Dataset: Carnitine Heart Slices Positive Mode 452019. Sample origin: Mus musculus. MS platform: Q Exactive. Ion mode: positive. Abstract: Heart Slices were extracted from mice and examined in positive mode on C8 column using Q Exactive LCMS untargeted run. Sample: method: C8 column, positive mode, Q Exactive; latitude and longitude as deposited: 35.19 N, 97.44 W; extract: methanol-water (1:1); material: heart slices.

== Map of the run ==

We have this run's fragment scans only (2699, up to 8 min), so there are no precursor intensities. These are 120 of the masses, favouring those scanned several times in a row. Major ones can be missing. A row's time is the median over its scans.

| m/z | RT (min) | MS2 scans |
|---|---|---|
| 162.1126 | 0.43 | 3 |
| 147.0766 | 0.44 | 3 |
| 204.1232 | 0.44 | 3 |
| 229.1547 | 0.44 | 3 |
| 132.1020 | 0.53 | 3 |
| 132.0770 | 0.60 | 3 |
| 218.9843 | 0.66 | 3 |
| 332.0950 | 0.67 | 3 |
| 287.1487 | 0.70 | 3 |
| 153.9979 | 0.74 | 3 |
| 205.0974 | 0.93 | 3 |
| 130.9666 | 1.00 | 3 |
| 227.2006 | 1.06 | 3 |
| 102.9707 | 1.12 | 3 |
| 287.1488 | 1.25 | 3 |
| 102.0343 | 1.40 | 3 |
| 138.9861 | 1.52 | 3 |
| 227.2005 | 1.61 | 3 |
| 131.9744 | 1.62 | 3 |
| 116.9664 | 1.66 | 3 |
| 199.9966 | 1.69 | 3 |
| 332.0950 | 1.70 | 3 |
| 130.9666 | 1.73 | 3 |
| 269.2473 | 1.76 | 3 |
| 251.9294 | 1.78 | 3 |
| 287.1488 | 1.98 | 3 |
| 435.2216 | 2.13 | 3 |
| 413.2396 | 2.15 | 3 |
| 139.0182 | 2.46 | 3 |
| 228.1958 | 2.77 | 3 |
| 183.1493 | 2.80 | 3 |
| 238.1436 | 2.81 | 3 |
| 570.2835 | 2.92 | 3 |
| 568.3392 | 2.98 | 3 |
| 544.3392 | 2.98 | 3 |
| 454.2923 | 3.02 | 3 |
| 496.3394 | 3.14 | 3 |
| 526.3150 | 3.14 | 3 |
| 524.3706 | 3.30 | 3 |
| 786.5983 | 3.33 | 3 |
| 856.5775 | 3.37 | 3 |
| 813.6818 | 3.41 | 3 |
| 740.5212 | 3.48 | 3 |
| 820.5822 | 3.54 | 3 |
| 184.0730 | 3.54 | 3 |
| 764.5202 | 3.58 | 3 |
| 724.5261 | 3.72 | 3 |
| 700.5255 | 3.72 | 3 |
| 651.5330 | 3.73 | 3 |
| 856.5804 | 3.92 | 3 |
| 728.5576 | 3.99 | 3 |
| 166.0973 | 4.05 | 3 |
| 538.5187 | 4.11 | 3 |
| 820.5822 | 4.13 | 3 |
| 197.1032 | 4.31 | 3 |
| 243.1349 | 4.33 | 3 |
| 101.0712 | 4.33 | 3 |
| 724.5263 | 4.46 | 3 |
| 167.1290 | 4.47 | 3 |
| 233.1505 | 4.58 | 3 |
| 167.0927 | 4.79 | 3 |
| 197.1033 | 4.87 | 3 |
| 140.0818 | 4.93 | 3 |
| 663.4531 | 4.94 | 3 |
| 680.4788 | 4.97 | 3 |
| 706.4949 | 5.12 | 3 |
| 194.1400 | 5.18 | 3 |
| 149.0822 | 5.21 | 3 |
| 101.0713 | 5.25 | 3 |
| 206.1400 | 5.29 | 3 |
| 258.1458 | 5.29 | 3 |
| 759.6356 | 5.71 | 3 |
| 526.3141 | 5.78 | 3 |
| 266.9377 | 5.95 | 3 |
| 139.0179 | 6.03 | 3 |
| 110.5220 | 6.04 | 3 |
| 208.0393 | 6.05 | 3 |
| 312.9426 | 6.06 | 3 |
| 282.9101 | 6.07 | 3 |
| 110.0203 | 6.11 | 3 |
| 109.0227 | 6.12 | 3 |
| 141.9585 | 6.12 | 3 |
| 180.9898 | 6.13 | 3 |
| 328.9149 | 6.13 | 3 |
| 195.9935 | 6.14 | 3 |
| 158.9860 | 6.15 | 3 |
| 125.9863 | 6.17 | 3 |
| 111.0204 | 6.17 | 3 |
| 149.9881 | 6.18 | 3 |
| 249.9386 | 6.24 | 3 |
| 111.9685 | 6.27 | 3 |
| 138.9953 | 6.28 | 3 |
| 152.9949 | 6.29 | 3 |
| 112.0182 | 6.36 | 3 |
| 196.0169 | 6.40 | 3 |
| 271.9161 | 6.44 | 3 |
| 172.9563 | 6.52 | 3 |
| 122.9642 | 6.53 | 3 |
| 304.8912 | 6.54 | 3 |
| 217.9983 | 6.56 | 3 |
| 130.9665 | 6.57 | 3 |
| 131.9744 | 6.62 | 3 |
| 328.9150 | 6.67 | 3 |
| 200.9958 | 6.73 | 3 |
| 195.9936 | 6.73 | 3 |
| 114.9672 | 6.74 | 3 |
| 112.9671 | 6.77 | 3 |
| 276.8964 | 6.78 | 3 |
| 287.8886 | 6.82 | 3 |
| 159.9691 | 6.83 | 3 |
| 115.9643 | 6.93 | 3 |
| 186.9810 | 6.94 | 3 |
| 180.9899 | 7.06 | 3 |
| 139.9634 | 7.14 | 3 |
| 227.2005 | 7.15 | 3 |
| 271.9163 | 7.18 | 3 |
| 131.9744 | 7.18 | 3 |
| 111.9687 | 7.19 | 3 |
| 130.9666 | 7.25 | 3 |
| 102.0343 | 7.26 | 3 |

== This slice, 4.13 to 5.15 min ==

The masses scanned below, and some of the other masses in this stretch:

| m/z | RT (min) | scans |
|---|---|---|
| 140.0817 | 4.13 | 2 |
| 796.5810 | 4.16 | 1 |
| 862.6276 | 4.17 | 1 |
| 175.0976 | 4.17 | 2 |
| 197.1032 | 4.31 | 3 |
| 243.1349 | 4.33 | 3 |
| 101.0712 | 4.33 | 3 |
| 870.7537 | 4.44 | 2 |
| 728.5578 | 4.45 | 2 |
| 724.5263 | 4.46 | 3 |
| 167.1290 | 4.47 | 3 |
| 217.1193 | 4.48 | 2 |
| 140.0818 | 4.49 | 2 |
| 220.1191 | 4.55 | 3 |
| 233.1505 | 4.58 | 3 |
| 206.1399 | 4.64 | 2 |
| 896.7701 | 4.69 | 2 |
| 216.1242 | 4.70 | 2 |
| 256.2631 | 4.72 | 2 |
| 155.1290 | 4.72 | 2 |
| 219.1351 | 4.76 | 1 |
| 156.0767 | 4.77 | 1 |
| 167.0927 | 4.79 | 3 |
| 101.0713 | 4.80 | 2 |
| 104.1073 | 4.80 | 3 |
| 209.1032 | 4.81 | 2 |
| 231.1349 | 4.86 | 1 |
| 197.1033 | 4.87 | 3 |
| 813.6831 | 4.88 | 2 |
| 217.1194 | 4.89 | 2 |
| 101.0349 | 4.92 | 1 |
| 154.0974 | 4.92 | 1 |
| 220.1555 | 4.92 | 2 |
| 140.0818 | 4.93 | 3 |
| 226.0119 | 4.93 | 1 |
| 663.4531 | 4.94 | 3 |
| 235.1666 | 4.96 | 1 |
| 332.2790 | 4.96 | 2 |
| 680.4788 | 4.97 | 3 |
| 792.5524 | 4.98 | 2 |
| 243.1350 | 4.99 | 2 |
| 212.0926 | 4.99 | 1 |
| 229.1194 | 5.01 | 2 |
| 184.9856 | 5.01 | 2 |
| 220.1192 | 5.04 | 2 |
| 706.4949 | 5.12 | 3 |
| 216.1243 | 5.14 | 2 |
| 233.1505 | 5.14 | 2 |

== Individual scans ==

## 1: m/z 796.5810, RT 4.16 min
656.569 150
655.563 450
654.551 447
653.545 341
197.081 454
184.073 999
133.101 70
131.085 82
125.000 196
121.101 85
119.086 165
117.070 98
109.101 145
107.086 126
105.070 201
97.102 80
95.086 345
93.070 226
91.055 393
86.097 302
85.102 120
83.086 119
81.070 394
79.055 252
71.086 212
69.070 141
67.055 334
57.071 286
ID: Ion formula probably C45H83NO8P+. A better scan would help confirm this.
Assigned peaks:
197.081 C10H13O4+
184.073 C5H15NO4P+
133.101 C10H13+
131.085 C10H11+
125.000 C2H6O4P+
121.101 C9H13+
119.086 C9H11+
117.070 C9H9+
109.101 C8H13+
107.086 C8H11+
105.070 C8H9+
97.102 C7H13+
95.086 C7H11+
93.070 C7H9+
91.055 C7H7+
86.097 C5H12N+
85.102 C6H13+
83.086 C6H11+
81.070 C6H9+
79.055 C6H7+
71.086 C5H11+
69.070 C5H9+
67.055 C5H7+
57.071 C4H9+

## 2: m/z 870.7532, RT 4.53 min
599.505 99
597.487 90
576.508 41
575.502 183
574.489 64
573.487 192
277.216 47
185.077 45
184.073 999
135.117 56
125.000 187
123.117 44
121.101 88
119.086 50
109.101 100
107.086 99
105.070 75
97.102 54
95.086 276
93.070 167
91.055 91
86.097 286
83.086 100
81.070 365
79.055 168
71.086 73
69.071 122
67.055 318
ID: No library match. No confident formula. By mass alone: 135.117 C10H15+, 121.101 C9H13+, 109.101 C8H13+, 107.086 C8H11+, 105.070 C8H9+, 97.102 C7H13+, 95.086 C7H11+, 93.070 C7H9+, 91.055 C7H7+, 86.097 C5H12N+, 83.086 C6H11+, 81.070 C6H9+, 79.055 C6H7+, 71.086 C5H11+, 69.071 C5H9+, 67.055 C5H7+.

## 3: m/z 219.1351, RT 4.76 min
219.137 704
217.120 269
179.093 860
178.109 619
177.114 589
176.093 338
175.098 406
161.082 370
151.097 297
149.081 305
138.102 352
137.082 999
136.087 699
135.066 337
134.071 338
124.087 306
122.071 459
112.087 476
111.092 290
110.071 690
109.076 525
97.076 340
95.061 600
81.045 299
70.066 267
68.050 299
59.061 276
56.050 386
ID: Ion formula probably C10H15N6+.
Assigned peaks:
219.137 precursor
178.109 C8H12N5+ loss of C2H3N
176.093 C8H10N5+ loss of C2H5N
175.098 C9H11N4+ loss of CH4N2
151.097 C7H11N4+ loss of C3H4N2
138.102 C7H12N3+ loss of C3H3N3
137.082 C6H9N4+ loss of C4H6N2
136.087 C7H10N3+ loss of C3H5N3
135.066 C6H7N4+ loss of C4H8N2
134.071 C7H8N3+ loss of C3H7N3
124.087 C6H10N3+ loss of C4H5N3
122.071 C6H8N3+ loss of C4H7N3
112.087 C5H10N3+
111.092 C6H11N2+
110.071 C5H8N3+
109.076 C6H9N2+
97.076 C5H9N2+
95.061 C5H7N2+
81.045 C4H5N2+
70.066 C4H8N+
68.050 C4H6N+
59.061 C2H7N2+
56.050 C3H6N+

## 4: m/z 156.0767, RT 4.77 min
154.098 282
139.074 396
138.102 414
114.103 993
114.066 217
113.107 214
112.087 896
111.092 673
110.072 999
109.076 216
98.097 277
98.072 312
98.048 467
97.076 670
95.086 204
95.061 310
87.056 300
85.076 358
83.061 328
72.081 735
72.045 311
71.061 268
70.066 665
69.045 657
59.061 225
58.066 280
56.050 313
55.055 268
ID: Tentatively histidine, NC(Cc1c[nH]cn1)C(=O)O (C6H9N3O2, [M+H]+).
Possible structures for C6H9N3O2 [M+H]+ (probability):
histidine, NC(Cc1c[nH]cn1)C(=O)O, p=65%
something else, p=35%
Assigned peaks:
139.074 C6H9N3O+•
114.066 C4H8N3O+ loss of C2H2O
112.087 C5H10N3+ loss of CO2
110.072 C5H8N3+ loss of CH2O2
98.072 C4H8N3+ loss of C2H2O2
97.076 C5H9N2+ loss of CHNO2
95.061 C5H7N2+ loss of CH3NO2
87.056 C3H7N2O+ loss of C3H3NO
85.076 C4H9N2+ loss of C2HNO2
83.061 C4H7N2+ loss of C2H3NO2
72.081 C4H10N+ loss of C2N2O2
72.045 C3H6NO+ loss of C3H4N2O
71.061 C3H7N2+ loss of C3H3NO2
70.066 C4H8N+ loss of C2H2N2O2
69.045 C3H5N2+ loss of C3H5NO2
59.061 C2H7N2+ loss of C4H3NO2
58.066 C3H8N+ loss of C3H2N2O2
56.050 C3H6N+
55.055 C4H7+

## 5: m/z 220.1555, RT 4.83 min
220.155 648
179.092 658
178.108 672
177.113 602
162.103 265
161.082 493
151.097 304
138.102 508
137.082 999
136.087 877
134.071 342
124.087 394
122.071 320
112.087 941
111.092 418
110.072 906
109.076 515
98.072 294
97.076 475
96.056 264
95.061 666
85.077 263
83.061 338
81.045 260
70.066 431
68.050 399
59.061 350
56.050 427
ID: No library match. Formula candidates: C11H18N5+ 0.73. Under C11H18N5+: fragment formulas: 178.108 C8H12N5+, 162.103 C9H12N3+, 161.082 C8H9N4+, 151.097 C7H11N4+, 138.102 C7H12N3+, 137.082 C6H9N4+, 136.087 C7H10N3+, 134.071 C7H8N3+, 124.087 C6H10N3+, 122.071 C6H8N3+, 112.087 C5H10N3+, 111.092 C6H11N2+, 110.072 C5H8N3+, 109.076 C6H9N2+, 98.072 C4H8N3+, 97.076 C5H9N2+, 96.056 C4H6N3+, 95.061 C5H7N2+, 85.077 C4H9N2+, 83.061 C4H7N2+, 81.045 C4H5N2+, 70.066 C4H8N+, 68.050 C4H6N+, 59.061 C2H7N2+, 56.050 C3H6N+. Mass differences fit C3H6 to 178.108, C3H9N to 161.082.

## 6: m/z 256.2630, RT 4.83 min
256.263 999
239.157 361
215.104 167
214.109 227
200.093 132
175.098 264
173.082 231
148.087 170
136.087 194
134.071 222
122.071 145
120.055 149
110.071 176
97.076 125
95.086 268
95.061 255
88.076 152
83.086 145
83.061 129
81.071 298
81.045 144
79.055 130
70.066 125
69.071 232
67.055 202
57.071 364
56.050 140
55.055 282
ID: Ion formula probably C16H34NO+.

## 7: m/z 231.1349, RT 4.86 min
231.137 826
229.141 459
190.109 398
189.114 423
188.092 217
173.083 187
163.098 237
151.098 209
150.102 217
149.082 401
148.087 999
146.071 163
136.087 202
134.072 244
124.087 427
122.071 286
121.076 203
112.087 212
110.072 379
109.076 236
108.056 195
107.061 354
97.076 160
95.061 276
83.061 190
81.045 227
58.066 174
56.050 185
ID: Ion formula probably C11H15N6+. This ion alone may not settle the call.
Assigned peaks:
231.137 precursor
190.109 C9H12N5+ loss of C2H3N
189.114 C10H13N4+ loss of CH2N2
173.083 C9H9N4+ loss of C2H6N2
163.098 C8H11N4+ loss of C3H4N2
151.098 C7H11N4+ loss of C4H4N2
150.102 C8H12N3+ loss of C3H3N3
149.082 C7H9N4+ loss of C4H6N2
148.087 C8H10N3+ loss of C3H5N3
146.071 C8H8N3+ loss of C3H7N3
136.087 C7H10N3+ loss of C4H5N3
134.072 C7H8N3+ loss of C4H7N3
124.087 C6H10N3+
122.071 C6H8N3+
121.076 C7H9N2+
112.087 C5H10N3+
110.072 C5H8N3+
109.076 C6H9N2+
108.056 C5H6N3+
107.061 C6H7N2+
97.076 C5H9N2+
95.061 C5H7N2+
83.061 C4H7N2+
81.045 C4H5N2+
58.066 C3H8N+
56.050 C3H6N+

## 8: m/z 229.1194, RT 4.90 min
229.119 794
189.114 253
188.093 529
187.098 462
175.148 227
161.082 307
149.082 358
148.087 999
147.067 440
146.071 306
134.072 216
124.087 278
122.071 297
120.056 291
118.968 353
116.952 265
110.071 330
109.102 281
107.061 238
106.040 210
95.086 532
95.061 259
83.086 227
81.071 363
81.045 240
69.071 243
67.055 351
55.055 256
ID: Ion formula probably C11H13N6+. This spectrum alone may not be enough to confirm it.
Assigned peaks:
229.119 precursor
189.114 C10H13N4+ loss of CN2
188.093 C9H10N5+ loss of C2H3N
187.098 C10H11N4+ loss of CH2N2
161.082 C8H9N4+ loss of C3H4N2
148.087 C8H10N3+ loss of C3H3N3
147.067 C7H7N4+ loss of C4H6N2
146.071 C8H8N3+ loss of C3H5N3
134.072 C7H8N3+ loss of C4H5N3
124.087 C6H10N3+
122.071 C6H8N3+
120.056 C6H6N3+
110.071 C5H8N3+
107.061 C6H7N2+
106.040 C5H4N3+
95.086 C7H11+
95.061 C5H7N2+
81.071 C6H9+
81.045 C4H5N2+
69.071 C5H9+
67.055 C5H7+
55.055 C4H7+

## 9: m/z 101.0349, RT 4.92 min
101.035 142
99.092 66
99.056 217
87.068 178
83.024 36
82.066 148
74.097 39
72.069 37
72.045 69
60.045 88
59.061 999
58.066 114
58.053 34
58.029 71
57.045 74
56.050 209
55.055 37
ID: C3H5N2O2+; most likely C3H4N2O2 as [M+H]+. No structure assigned. Much of the strong signal is not assigned to this ion.

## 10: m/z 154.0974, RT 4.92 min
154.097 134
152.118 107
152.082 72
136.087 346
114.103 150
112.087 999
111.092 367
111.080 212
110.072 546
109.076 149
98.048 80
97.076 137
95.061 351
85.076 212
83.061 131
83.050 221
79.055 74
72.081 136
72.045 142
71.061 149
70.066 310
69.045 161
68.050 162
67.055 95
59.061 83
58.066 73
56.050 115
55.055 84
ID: Tentatively N-Acetylhistamine, CC(=O)NCCc1c[nH]cn1 (C7H11N3O, [M+H]+).
Possible structures for C7H11N3O [M+H]+ (probability):
N-Acetylhistamine, CC(=O)NCCc1c[nH]cn1, p=59%
something else, p=41%
Assigned peaks:
154.097 precursor
136.087 C7H10N3+ loss of H2O
112.087 C5H10N3+ loss of C2H2O
111.092 C6H11N2+ loss of HNCO
110.072 C5H8N3+ loss of C2H4O
109.076 C6H9N2+ loss of CH3NO
97.076 C5H9N2+ loss of C2H3NO
95.061 C5H7N2+ loss of C2H5NO
85.076 C4H9N2+ loss of C3H3NO
83.061 C4H7N2+ loss of C3H5NO
83.050 C5H7O+ loss of C2H5N3
79.055 C6H7+ loss of CH5N3O
72.081 C4H10N+ loss of C3H2N2O
72.045 C3H6NO+ loss of C4H6N2
71.061 C3H7N2+ loss of C4H5NO
70.066 C4H8N+ loss of C3H4N2O
69.045 C3H5N2+ loss of C4H7NO
68.050 C4H6N+ loss of C3H6N2O
67.055 C5H7+ loss of C2H5N3O
59.061 C2H7N2+ loss of C5H5NO
58.066 C3H8N+ loss of C4H4N2O
56.050 C3H6N+ loss of C4H6N2O
55.055 C4H7+ loss of C3H5N3O

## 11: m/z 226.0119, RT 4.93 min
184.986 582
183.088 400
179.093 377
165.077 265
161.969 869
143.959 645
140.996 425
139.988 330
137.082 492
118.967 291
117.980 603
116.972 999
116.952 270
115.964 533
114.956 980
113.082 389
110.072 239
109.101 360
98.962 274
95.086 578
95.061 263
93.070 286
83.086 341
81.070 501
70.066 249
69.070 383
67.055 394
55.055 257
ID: Reads as inorganic or metal-containing ion. A better scan would help confirm this.

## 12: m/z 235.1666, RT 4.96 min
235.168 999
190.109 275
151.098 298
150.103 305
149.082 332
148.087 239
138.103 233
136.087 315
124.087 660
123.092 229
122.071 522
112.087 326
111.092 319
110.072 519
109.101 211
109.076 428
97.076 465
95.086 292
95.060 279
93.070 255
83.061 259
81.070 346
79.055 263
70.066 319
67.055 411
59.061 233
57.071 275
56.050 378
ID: Ion formula probably C11H19N6+. This ion alone may not settle the call.
Assigned peaks:
235.168 precursor
190.109 C9H12N5+ loss of C2H7N
151.098 C7H11N4+ loss of C4H8N2
150.103 C8H12N3+ loss of C3H7N3
149.082 C7H9N4+ loss of C4H10N2
148.087 C8H10N3+ loss of C3H9N3
138.103 C7H12N3+ loss of C4H7N3
136.087 C7H10N3+ loss of C4H9N3
124.087 C6H10N3+
123.092 C7H11N2+
122.071 C6H8N3+
112.087 C5H10N3+
111.092 C6H11N2+
110.072 C5H8N3+
109.076 C6H9N2+
97.076 C5H9N2+
95.086 C7H11+
95.060 C5H7N2+
93.070 C7H9+
83.061 C4H7N2+
81.070 C6H9+
79.055 C6H7+
70.066 C4H8N+
67.055 C5H7+
59.061 C2H7N2+
57.071 C4H9+
56.050 C3H6N+

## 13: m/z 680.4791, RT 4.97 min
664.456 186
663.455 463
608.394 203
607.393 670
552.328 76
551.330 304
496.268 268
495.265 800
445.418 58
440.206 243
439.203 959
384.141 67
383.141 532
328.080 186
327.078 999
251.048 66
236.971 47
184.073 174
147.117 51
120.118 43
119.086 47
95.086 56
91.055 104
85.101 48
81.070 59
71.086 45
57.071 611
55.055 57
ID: Likely Tris(2,4-di-tert-butylphenyl)phosphate, CC(C)(C)c1ccc(OP(=O)(Oc2ccc(C(C)(C)C)cc2C(C)(C)C)Oc2ccc(C(C)(C)C)cc2C(C)(C)C)c(C(C)(C)C)c1 (C42H63O4P, [M+NH4]+). Likely class: Organic phosphoric acids and derivatives.
Possible structures for C42H63O4P [M+NH4]+ (probability):
Tris(2,4-di-tert-butylphenyl)phosphate, CC(C)(C)c1ccc(OP(=O)(Oc2ccc(C(C)(C)C)cc2C(C)(C)C)Oc2ccc(C(C)(C)C)cc2C(C)(C)C)c(C(C)(C)C)c1, p=72%
something else, p=28%
Assigned peaks:
663.455 C42H64O4P+ loss of NH3
607.393 C38H56O4P+ loss of C4H11N
552.328 C33H47NO4P+
551.330 C34H48O4P+
495.265 C30H40O4P+
439.203 C26H32O4P+
383.141 C22H24O4P+
327.078 C18H16O4P+
251.048 C12H12O4P+
184.073 C5H15NO4P+
147.117 C11H15+
119.086 C9H11+
95.086 C7H11+
91.055 C7H7+
85.101 C6H13+
81.070 C6H9+
71.086 C5H11+
57.071 C4H9+ (piece *C(C)(C)C)
55.055 C4H7+

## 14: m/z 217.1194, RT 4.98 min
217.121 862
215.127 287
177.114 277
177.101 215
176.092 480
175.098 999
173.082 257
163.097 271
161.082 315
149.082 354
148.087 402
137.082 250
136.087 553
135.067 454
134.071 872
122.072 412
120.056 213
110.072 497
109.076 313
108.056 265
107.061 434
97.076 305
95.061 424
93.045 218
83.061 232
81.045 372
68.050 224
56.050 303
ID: Ion formula probably C10H13N6+. A better scan would help confirm this.
Assigned peaks:
217.121 precursor
175.098 C9H11N4+ loss of CH2N2
163.097 C8H11N4+ loss of C2H2N2
161.082 C8H9N4+ loss of C2H4N2
149.082 C7H9N4+ loss of C3H4N2
148.087 C8H10N3+ loss of C2H3N3
137.082 C6H9N4+ loss of C4H4N2
136.087 C7H10N3+ loss of C3H3N3
135.067 C6H7N4+ loss of C4H6N2
134.071 C7H8N3+ loss of C3H5N3
122.072 C6H8N3+ loss of C4H5N3
120.056 C6H6N3+ loss of C4H7N3
110.072 C5H8N3+
109.076 C6H9N2+
108.056 C5H6N3+
107.061 C6H7N2+
97.076 C5H9N2+
95.061 C5H7N2+
93.045 C5H5N2+
83.061 C4H7N2+
81.045 C4H5N2+
68.050 C4H6N+
56.050 C3H6N+

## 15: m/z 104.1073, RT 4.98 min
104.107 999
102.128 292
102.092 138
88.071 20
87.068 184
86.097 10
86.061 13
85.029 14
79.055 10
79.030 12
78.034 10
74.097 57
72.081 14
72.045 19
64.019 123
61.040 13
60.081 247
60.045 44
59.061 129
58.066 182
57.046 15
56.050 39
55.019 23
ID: Ion formula probably C5H14NO+.

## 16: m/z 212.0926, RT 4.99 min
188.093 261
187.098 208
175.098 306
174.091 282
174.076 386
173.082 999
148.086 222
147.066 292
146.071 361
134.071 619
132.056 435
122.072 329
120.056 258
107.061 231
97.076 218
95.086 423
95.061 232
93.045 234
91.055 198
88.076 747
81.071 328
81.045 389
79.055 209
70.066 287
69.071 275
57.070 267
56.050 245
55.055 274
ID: Ion formula probably C10H14NO4+. This spectrum alone may not be enough to confirm it.

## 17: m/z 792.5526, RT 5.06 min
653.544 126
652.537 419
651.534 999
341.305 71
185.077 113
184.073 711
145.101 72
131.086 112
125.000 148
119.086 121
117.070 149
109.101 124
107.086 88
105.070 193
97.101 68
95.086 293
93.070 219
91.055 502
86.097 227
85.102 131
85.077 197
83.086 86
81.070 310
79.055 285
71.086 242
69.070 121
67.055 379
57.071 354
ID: Composition C45H79NO8P+; not identified further.
Assigned peaks:
341.305 C21H41O3+
184.073 C5H15NO4P+
145.101 C11H13+
131.086 C10H11+
125.000 C2H6O4P+
119.086 C9H11+
117.070 C9H9+
109.101 C8H13+
107.086 C8H11+
105.070 C8H9+
97.101 C7H13+
95.086 C7H11+
93.070 C7H9+
91.055 C7H7+
86.097 C5H12N+
85.102 C6H13+
83.086 C6H11+
81.070 C6H9+
79.055 C6H7+
71.086 C5H11+
69.070 C5H9+
67.055 C5H7+
57.071 C4H9+

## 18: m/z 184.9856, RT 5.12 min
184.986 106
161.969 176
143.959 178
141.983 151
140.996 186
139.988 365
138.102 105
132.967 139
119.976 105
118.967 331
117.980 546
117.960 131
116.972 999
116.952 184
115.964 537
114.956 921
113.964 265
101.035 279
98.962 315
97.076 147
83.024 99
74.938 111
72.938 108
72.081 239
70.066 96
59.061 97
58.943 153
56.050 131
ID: Reads as inorganic or metal-containing ion.

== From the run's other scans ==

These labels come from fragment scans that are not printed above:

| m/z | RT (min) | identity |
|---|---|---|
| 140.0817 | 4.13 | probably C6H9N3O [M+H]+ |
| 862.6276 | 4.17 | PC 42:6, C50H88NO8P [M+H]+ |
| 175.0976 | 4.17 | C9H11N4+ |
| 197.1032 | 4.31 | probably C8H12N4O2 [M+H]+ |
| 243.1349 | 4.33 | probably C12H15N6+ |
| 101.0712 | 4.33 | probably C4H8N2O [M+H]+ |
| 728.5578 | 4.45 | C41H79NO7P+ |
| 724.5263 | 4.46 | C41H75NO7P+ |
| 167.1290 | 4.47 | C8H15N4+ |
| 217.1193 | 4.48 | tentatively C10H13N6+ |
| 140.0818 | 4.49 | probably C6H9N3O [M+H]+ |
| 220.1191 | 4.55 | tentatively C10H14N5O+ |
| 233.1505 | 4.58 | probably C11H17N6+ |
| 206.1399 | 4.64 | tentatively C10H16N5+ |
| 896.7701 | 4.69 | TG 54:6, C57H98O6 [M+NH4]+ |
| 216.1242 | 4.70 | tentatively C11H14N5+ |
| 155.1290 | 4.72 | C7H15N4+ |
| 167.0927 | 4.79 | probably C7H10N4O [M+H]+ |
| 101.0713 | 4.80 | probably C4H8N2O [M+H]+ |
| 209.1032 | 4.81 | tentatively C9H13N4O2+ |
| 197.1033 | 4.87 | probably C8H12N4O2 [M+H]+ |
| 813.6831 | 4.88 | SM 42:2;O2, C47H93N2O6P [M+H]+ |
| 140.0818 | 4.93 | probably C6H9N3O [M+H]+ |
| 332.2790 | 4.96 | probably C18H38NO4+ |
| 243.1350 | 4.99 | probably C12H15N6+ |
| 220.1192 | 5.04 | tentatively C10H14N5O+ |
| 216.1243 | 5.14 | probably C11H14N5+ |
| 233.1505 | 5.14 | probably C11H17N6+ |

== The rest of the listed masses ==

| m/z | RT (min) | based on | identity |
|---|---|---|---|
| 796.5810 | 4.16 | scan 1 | tentatively C45H83NO8P+ |
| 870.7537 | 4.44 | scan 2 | unassigned |
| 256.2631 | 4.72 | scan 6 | tentatively C16H34NO+ |
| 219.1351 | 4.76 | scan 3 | tentatively C10H15N6+ |
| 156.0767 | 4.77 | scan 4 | tentatively histidine, C6H9N3O2 [M+H]+ |
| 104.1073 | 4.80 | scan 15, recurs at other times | tentatively C5H14NO+ (perhaps background, or a peak's tail) |
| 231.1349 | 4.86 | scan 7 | tentatively C11H15N6+ |
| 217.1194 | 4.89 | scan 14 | tentatively C10H13N6+ |
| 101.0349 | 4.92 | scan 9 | probably C3H4N2O2 [M+H]+ (the spectrum may be mixed) |
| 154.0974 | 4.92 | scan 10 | tentatively N-Acetylhistamine, C7H11N3O [M+H]+ |
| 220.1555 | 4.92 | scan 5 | unassigned |
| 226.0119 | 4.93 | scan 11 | probably an inorganic or metal-containing ion |
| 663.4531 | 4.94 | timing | probably [M+H]+ of the molecule that gives 680.4788 (likely Tris(2,4-di-tert-butylphenyl)phosphate), usually a lab contaminant |
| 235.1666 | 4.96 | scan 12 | tentatively C11H19N6+ |
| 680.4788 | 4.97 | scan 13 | likely Tris(2,4-di-tert-butylphenyl)phosphate, C42H63O4P [M+NH4]+, usually a lab contaminant |
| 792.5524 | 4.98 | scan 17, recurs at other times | C45H79NO8P+ (perhaps background, or a peak's tail) |
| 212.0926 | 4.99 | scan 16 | tentatively C10H14NO4+ |
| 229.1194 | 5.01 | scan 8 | tentatively C11H13N6+ |
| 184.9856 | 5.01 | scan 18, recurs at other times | probably an inorganic or metal-containing ion (perhaps background, or a peak's tail) |
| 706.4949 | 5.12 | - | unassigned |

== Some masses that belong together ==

- At 4.97 min, 2 masses probably come from one molecule, likely Tris(2,4-di-tert-butylphenyl)phosphate (C42H63O4P), usually a lab contaminant: 680.4788 [M+NH4]+ and 663.4531 [M+H]+.